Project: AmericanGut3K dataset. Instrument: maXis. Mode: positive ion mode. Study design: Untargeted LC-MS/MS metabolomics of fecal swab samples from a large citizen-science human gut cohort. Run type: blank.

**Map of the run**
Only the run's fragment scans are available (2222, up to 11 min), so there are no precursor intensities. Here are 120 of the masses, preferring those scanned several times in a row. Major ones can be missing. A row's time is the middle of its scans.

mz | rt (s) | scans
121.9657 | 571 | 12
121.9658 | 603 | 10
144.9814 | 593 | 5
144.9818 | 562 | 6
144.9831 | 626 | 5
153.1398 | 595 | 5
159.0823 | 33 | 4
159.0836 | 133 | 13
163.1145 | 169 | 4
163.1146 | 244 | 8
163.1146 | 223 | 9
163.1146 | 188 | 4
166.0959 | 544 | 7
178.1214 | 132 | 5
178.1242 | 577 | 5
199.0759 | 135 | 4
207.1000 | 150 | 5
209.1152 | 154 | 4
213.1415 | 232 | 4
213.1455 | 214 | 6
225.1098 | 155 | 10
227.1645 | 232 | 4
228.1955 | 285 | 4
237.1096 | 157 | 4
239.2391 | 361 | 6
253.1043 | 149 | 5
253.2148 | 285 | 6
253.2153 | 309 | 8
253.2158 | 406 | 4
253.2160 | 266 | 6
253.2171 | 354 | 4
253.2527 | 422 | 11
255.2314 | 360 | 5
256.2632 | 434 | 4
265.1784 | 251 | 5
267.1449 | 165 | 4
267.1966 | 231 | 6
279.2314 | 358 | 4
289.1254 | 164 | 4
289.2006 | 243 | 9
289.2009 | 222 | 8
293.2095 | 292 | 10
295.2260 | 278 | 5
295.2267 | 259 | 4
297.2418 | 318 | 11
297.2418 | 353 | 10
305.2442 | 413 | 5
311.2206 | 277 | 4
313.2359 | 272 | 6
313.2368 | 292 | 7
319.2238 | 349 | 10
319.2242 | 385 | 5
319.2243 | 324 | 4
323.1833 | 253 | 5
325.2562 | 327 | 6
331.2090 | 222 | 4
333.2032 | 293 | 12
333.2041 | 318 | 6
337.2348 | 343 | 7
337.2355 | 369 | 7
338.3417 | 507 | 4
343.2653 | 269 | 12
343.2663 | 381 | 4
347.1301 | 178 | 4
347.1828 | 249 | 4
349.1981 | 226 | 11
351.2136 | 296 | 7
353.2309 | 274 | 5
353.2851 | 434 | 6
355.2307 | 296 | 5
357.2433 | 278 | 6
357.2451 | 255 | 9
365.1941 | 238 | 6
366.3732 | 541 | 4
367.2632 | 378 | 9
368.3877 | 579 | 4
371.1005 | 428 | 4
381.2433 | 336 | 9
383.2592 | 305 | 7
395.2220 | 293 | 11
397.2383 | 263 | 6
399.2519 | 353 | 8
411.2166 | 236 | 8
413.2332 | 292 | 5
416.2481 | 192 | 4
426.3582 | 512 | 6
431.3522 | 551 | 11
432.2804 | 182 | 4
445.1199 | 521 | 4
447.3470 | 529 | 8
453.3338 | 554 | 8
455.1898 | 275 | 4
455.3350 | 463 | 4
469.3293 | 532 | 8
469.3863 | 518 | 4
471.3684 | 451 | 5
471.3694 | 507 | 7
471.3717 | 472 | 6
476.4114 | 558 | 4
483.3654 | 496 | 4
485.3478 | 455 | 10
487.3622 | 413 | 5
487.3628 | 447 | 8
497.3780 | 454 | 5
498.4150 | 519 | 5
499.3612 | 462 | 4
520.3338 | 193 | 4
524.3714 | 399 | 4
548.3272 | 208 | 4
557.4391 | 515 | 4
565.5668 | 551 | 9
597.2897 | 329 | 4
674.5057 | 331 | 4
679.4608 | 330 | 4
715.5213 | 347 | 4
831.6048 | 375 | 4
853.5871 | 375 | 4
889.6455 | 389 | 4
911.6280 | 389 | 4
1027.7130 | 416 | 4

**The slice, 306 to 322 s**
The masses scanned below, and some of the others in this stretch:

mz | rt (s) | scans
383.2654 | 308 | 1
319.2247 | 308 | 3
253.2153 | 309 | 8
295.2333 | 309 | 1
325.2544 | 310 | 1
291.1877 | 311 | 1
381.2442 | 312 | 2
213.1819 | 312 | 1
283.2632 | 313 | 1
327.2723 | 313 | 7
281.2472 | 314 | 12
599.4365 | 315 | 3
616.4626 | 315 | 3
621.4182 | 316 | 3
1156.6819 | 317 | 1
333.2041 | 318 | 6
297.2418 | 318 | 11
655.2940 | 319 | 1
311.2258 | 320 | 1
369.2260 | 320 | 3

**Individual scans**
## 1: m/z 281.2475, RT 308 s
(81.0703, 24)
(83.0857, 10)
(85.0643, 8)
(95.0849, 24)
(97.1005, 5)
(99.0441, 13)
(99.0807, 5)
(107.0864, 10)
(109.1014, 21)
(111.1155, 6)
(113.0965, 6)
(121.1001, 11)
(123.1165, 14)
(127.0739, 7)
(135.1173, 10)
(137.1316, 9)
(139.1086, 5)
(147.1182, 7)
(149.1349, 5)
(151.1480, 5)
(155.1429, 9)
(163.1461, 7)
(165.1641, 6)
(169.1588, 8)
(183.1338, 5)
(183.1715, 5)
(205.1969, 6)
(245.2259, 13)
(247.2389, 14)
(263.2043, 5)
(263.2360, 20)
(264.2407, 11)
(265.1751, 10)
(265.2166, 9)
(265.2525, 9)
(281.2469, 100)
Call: Tentative composition C18H33O2+. (p = 0.80).
Fragment ions: 281.2469 C18H33O2+ (precursor); 265.2166 C17H29O2+ (CH4 lost); 263.2360 C18H31O+ (H2O lost); 245.2259 C18H29+ (2 H2O lost); 169.1588 C11H21O+; 165.1641 C12H21+; 155.1429 C10H19O+; 151.1480 C11H19+; 137.1316 C10H17+; 135.1173 C10H15+; 123.1165 C9H15+; 121.1001 C9H13+; 113.0965 C7H13O+; 109.1014 C8H13+; 99.0807 C6H11O+; 99.0441 C5H7O2+; 97.1005 C7H13+; 95.0849 C7H11+; 85.0643 C5H9O+; 83.0857 C6H11+; 81.0703 C6H9+

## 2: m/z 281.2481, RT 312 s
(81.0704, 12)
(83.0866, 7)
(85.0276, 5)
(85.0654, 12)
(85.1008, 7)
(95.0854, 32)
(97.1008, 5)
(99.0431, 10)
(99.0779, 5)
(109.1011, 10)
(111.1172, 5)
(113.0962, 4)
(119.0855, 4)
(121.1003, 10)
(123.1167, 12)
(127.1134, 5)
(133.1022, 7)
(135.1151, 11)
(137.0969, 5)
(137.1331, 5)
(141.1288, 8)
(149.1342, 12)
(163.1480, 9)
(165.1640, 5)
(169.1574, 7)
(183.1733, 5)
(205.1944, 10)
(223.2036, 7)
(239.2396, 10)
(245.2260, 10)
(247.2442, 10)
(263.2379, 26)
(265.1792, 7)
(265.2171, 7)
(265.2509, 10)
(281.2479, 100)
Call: Ion formula C18H33O2+; adduct and structure open. (p = 0.99).
Fragment ions: 281.2479 C18H33O2+ (precursor); 265.2171 C17H29O2+ (CH4 lost); 263.2379 C18H31O+ (H2O lost); 245.2260 C18H29+ (2 H2O lost); 205.1944 C15H25+ (C3H8O2 lost); 183.1733 C12H23O+ (C6H10O lost); 169.1574 C11H21O+; 165.1640 C12H21+; 163.1480 C12H19+; 137.1331 C10H17+; 123.1167 C9H15+; 121.1003 C9H13+; 119.0855 C9H11+; 113.0962 C7H13O+; 111.1172 C8H15+; 109.1011 C8H13+; 99.0431 C5H7O2+; 97.1008 C7H13+; 95.0854 C7H11+; 85.1008 C6H13+; 85.0654 C5H9O+; 85.0276 C4H5O2+; 81.0704 C6H9+

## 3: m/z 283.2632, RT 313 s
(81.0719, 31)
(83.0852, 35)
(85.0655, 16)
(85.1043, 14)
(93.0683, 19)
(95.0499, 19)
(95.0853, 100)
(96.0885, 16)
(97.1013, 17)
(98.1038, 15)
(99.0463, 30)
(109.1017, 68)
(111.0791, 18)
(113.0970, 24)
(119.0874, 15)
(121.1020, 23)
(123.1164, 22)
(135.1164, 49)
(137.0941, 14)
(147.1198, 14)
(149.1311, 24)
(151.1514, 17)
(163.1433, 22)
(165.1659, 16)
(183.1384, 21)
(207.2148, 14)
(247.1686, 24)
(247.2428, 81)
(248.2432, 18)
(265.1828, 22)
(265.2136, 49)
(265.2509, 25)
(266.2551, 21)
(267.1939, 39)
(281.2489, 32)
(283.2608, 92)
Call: Ion formula C18H35O2+; adduct and structure open.

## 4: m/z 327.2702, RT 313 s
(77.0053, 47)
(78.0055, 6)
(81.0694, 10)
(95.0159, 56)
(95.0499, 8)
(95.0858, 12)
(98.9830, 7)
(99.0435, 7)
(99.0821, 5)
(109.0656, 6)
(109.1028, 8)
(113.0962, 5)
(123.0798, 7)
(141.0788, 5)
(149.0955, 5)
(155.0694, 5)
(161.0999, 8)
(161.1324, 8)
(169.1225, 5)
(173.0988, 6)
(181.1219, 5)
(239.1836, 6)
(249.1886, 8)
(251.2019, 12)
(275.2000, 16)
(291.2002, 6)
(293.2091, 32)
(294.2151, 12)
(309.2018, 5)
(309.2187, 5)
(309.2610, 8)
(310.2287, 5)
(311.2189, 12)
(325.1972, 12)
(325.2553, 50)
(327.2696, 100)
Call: Low-mass fragments fit 161.1324 C12H17+, 113.0962 C7H13O+, 109.0656 C7H9O+, 95.0858 C7H11+, 95.0499 C6H7O+, 81.0694 C6H9+.

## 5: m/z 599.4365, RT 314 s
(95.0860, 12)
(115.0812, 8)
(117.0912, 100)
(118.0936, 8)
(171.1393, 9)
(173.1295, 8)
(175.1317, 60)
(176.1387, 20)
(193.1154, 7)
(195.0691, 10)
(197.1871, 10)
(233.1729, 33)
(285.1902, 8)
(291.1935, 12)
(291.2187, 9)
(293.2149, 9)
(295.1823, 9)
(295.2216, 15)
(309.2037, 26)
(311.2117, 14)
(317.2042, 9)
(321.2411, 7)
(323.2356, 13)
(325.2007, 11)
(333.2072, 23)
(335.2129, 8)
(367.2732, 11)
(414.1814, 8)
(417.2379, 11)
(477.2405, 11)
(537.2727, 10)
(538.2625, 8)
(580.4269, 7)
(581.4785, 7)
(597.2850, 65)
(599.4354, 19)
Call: [M+H]+ of C30H62O11; best candidate, uncertain: PPG (10), CC(O)COC(C)COC(C)COC(C)COC(C)COC(C)COC(C)COC(C)COC(C)COC(C)CO. (p = 0.54).
Fragment ions: 599.4354 C30H63O11+ (precursor); 325.2007 C18H29O5+; 323.2356 C23H31O+; 321.2411 C20H33O3+; 309.2037 C18H29O4+; 291.1935 C18H27O3+; 233.1729 C12H25O4+; 175.1317 C9H19O3+; 117.0912 C6H13O2+; 95.0860 C7H11+
Possible structures for C30H62O11 [M+H]+ (probability): PPG (10), CC(O)COC(C)COC(C)COC(C)COC(C)COC(C)COC(C)COC(C)COC(C)COC(C)CO, p=54%; CC(O)COC(C)COC(C)COC(C)COC(C)COCC(C)OCC(C)OCC(C)OCC(C)OCC(C)O, p=20%; none of these, p=26%

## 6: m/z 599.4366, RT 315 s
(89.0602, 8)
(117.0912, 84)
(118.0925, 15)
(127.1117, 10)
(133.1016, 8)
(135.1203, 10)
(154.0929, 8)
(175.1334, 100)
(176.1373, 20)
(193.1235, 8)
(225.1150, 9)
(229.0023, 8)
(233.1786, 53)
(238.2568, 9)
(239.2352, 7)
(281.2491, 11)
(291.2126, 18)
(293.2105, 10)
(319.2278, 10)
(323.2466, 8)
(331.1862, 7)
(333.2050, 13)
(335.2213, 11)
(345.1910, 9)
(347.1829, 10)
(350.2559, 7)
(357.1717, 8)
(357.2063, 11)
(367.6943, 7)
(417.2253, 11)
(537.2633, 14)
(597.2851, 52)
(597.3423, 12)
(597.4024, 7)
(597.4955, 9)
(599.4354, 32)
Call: [M+H]+ of C30H62O11; best candidate, uncertain: PPG (10), CC(O)COC(C)COC(C)COC(C)COC(C)COC(C)COC(C)COC(C)COC(C)COC(C)CO.

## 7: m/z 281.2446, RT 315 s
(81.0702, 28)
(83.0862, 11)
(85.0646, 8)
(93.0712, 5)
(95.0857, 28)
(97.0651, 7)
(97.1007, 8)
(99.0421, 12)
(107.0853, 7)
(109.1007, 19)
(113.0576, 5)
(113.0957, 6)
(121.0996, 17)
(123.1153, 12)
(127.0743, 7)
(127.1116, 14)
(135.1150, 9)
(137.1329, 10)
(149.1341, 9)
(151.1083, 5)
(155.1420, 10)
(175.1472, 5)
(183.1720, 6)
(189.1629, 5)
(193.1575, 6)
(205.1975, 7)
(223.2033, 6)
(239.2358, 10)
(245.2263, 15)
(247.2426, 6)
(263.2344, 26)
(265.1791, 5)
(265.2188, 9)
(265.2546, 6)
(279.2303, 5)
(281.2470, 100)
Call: Tentative composition C18H33O2+. (p = 0.80).
Fragment ions: 281.2470 C18H33O2+ (precursor); 245.2263 C18H29+ (2 H2O lost); 239.2358 C16H31O+ (C2H2O lost); 193.1575 C13H21O+ (C5H12O lost); 155.1420 C10H19O+; 137.1329 C10H17+; 127.1116 C8H15O+; 127.0743 C7H11O2+; 113.0957 C7H13O+; 109.1007 C8H13+; 107.0853 C8H11+; 97.1007 C7H13+; 97.0651 C6H9O+; 95.0857 C7H11+; 85.0646 C5H9O+; 83.0862 C6H11+; 81.0702 C6H9+

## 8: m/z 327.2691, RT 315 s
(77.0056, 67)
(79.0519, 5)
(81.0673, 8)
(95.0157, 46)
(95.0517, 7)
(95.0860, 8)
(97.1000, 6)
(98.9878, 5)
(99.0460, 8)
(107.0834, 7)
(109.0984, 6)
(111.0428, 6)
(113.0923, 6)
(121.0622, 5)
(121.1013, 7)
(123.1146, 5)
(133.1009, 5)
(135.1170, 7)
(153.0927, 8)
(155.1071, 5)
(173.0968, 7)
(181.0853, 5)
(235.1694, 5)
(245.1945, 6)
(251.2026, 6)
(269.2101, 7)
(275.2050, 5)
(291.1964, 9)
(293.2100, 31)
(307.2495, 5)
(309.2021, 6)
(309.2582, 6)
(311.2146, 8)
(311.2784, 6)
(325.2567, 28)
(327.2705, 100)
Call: Low-mass fragments fit 135.1170 C10H15+, 133.1009 C10H13+, 121.1013 C9H13+, 97.1000 C7H13+, 95.0860 C7H11+.

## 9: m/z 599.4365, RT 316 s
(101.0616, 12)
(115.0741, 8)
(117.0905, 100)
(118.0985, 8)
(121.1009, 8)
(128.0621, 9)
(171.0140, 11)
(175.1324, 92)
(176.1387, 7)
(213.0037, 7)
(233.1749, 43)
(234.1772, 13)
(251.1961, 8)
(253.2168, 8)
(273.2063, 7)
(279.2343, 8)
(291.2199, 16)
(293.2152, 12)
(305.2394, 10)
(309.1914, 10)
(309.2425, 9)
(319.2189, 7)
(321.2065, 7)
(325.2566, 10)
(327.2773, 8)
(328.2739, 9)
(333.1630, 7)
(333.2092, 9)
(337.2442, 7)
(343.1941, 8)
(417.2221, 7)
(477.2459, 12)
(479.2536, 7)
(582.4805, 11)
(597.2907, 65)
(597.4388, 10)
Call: [M+H]+ of C30H62O11; best candidate, uncertain: PPG (10), CC(O)COC(C)COC(C)COC(C)COC(C)COC(C)COC(C)COC(C)COC(C)COC(C)CO. (p = 0.54).
Fragment ions: 343.1941 C14H31O9+; 321.2065 C19H29O4+; 309.2425 C19H33O3+; 309.1914 C14H29O7+; 273.2063 C15H29O4+; 253.2168 C16H29O2+; 233.1749 C12H25O4+; 175.1324 C9H19O3+; 121.1009 C9H13+; 117.0905 C6H13O2+; 115.0741 C6H11O2+
Possible structures for C30H62O11 [M+H]+ (probability): PPG (10), CC(O)COC(C)COC(C)COC(C)COC(C)COC(C)COC(C)COC(C)COC(C)COC(C)CO, p=54%; CC(O)COC(C)COC(C)COC(C)COC(C)COCC(C)OCC(C)OCC(C)OCC(C)OCC(C)O, p=21%; none of these, p=25%

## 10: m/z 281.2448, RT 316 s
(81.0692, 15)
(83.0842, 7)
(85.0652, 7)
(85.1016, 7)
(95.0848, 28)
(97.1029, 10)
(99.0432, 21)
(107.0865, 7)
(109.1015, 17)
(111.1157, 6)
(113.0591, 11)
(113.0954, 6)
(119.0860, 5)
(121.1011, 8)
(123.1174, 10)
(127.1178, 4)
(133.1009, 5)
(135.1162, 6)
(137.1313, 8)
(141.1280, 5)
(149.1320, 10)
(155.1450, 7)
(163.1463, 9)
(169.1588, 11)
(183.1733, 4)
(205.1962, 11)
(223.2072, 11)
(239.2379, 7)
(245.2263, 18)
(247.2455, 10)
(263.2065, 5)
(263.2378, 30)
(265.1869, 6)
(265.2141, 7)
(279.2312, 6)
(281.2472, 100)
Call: Tentative composition C18H33O2+. (p = 0.80).
Fragment ions: 281.2472 C18H33O2+ (precursor); 265.2141 C17H29O2+ (CH4 lost); 263.2378 C18H31O+ (H2O lost); 245.2263 C18H29+ (2 H2O lost); 239.2379 C16H31O+ (C2H2O lost); 183.1733 C12H23O+ (C6H10O lost); 169.1588 C11H21O+; 149.1320 C11H17+; 141.1280 C9H17O+; 137.1313 C10H17+; 135.1162 C10H15+; 133.1009 C10H13+; 123.1174 C9H15+; 121.1011 C9H13+; 119.0860 C9H11+; 113.0954 C7H13O+; 113.0591 C6H9O2+; 111.1157 C8H15+; 109.1015 C8H13+; 99.0432 C5H7O2+; 95.0848 C7H11+; 85.1016 C6H13+; 85.0652 C5H9O+; 81.0692 C6H9+

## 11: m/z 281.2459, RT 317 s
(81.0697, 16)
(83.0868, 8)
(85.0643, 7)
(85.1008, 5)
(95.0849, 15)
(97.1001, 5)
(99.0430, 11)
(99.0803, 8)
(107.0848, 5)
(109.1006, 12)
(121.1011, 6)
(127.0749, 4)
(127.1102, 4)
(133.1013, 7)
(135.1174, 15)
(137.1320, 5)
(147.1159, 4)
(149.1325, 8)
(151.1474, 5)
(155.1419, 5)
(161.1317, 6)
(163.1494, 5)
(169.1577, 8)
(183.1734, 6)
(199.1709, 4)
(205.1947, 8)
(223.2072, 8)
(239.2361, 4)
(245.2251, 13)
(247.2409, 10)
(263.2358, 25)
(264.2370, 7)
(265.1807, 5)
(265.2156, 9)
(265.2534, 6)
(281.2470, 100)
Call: Tentative composition C18H33O2+. (p = 0.80).
Fragment ions: 281.2470 C18H33O2+ (precursor); 265.2156 C17H29O2+ (CH4 lost); 263.2358 C18H31O+ (H2O lost); 245.2251 C18H29+ (2 H2O lost); 239.2361 C16H31O+ (C2H2O lost); 205.1947 C15H25+ (C3H8O2 lost); 183.1734 C12H23O+ (C6H10O lost); 169.1577 C11H21O+; 155.1419 C10H19O+; 151.1474 C11H19+; 149.1325 C11H17+; 147.1159 C11H15+; 137.1320 C10H17+; 135.1174 C10H15+; 133.1013 C10H13+; 127.0749 C7H11O2+; 121.1011 C9H13+; 109.1006 C8H13+; 107.0848 C8H11+; 99.0803 C6H11O+; 99.0430 C5H7O2+; 97.1001 C7H13+; 95.0849 C7H11+; 85.1008 C6H13+; 85.0643 C5H9O+; 81.0697 C6H9+

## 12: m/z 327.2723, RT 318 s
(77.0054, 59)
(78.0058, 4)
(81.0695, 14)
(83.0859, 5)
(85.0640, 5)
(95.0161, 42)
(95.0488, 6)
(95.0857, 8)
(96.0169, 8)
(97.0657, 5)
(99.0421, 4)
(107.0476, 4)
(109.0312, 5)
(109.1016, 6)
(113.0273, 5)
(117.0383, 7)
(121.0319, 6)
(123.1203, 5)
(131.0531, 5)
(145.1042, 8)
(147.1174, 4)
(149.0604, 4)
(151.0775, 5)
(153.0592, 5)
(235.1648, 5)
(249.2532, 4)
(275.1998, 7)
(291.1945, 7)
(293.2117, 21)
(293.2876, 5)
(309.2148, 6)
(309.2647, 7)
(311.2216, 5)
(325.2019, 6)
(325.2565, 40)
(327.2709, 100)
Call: Low-mass fragments fit 109.1016 C8H13+, 95.0857 C7H11+, 83.0859 C6H11+, 81.0695 C6H9+.

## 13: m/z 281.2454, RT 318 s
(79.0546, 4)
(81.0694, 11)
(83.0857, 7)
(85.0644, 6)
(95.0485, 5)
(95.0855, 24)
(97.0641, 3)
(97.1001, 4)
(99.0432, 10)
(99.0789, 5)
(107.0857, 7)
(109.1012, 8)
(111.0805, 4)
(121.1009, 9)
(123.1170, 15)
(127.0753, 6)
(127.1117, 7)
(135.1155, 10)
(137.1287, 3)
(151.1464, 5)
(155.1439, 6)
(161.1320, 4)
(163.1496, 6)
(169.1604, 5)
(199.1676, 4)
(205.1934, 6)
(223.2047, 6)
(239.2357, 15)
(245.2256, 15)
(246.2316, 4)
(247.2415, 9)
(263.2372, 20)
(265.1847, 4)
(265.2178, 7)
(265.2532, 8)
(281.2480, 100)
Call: Tentative composition C18H33O2+. A better scan would help confirm this. (p = 0.78).
Fragment ions: 281.2480 C18H33O2+ (precursor); 263.2372 C18H31O+ (H2O lost); 245.2256 C18H29+ (2 H2O lost); 239.2357 C16H31O+ (C2H2O lost); 223.2047 C15H27O+ (C3H6O lost); 205.1934 C15H25+ (C3H8O2 lost); 199.1676 C12H23O2+ (C6H10 lost); 127.1117 C8H15O+; 127.0753 C7H11O2+; 123.1170 C9H15+; 121.1009 C9H13+; 111.0805 C7H11O+; 109.1012 C8H13+; 107.0857 C8H11+; 99.0432 C5H7O2+; 97.1001 C7H13+; 97.0641 C6H9O+; 95.0855 C7H11+; 95.0485 C6H7O+; 85.0644 C5H9O+; 83.0857 C6H11+; 81.0694 C6H9+; 79.0546 C6H7+

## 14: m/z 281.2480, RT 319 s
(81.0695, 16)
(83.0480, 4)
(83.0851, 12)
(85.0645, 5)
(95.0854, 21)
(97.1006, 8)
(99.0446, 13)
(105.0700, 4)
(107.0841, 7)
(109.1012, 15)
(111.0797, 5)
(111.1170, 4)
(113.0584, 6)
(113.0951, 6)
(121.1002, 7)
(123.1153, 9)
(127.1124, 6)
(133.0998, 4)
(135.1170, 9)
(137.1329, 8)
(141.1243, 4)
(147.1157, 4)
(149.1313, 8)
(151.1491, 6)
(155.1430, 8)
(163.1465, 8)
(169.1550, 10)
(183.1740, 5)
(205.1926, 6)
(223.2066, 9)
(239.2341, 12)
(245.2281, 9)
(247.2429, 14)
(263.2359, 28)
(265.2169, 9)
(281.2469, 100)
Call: Ion formula C18H33O2+; adduct and structure open. A better scan would help confirm this. (p = 0.93).
Fragment ions: 281.2469 C18H33O2+ (precursor); 265.2169 C17H29O2+ (CH4 lost); 263.2359 C18H31O+ (H2O lost); 223.2066 C15H27O+ (C3H6O lost); 183.1740 C12H23O+ (C6H10O lost); 155.1430 C10H19O+; 149.1313 C11H17+; 147.1157 C11H15+; 137.1329 C10H17+; 135.1170 C10H15+; 127.1124 C8H15O+; 121.1002 C9H13+; 113.0951 C7H13O+; 111.1170 C8H15+; 111.0797 C7H11O+; 109.1012 C8H13+; 105.0700 C8H9+; 99.0446 C5H7O2+; 97.1006 C7H13+; 95.0854 C7H11+; 85.0645 C5H9O+; 83.0851 C6H11+; 83.0480 C5H7O+; 81.0695 C6H9+

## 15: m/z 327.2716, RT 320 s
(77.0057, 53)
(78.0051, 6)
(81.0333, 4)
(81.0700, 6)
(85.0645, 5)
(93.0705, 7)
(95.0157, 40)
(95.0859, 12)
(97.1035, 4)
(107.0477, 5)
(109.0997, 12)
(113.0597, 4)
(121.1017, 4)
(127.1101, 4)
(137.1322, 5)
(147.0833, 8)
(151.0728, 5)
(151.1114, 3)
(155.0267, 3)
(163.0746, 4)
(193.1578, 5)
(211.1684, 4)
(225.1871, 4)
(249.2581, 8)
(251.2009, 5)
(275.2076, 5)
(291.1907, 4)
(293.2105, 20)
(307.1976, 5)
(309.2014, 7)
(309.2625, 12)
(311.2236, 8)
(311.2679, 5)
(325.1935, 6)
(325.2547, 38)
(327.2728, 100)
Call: Low-mass fragments fit 137.1322 C10H17+, 121.1017 C9H13+, 113.0597 C6H9O2+, 95.0859 C7H11+, 93.0705 C7H9+, 81.0700 C6H9+.

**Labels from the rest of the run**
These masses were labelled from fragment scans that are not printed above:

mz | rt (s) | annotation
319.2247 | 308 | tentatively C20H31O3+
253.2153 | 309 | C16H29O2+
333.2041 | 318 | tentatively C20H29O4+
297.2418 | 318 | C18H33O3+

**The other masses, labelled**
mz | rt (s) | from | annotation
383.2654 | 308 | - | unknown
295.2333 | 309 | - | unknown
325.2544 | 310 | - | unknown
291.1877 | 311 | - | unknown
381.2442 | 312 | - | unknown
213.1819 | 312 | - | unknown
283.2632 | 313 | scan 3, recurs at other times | probably C18H35O2+ (perhaps background, or a peak's tail)
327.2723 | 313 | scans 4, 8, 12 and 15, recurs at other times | unknown (perhaps background, or a peak's tail)
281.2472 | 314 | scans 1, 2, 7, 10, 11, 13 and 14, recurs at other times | tentatively C18H33O2+ (perhaps background, or a peak's tail)
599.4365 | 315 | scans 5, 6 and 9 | tentatively PPG (10), C30H62O11 [M+H]+, usually a lab contaminant
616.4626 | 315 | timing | probably [M+NH4]+ of the molecule that gives 599.4365 (tentatively PPG (10)), usually a lab contaminant
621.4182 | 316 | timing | probably [M+Na]+ of the molecule that gives 599.4365 (tentatively PPG (10)), usually a lab contaminant
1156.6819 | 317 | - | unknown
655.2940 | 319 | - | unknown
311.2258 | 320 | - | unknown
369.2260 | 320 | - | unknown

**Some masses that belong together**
- At 315 s, 3 masses probably come from one molecule, tentatively PPG (10) (C30H62O11), usually a lab contaminant: 599.4365 [M+H]+, 621.4182 [M+Na]+ and 616.4626 [M+NH4]+.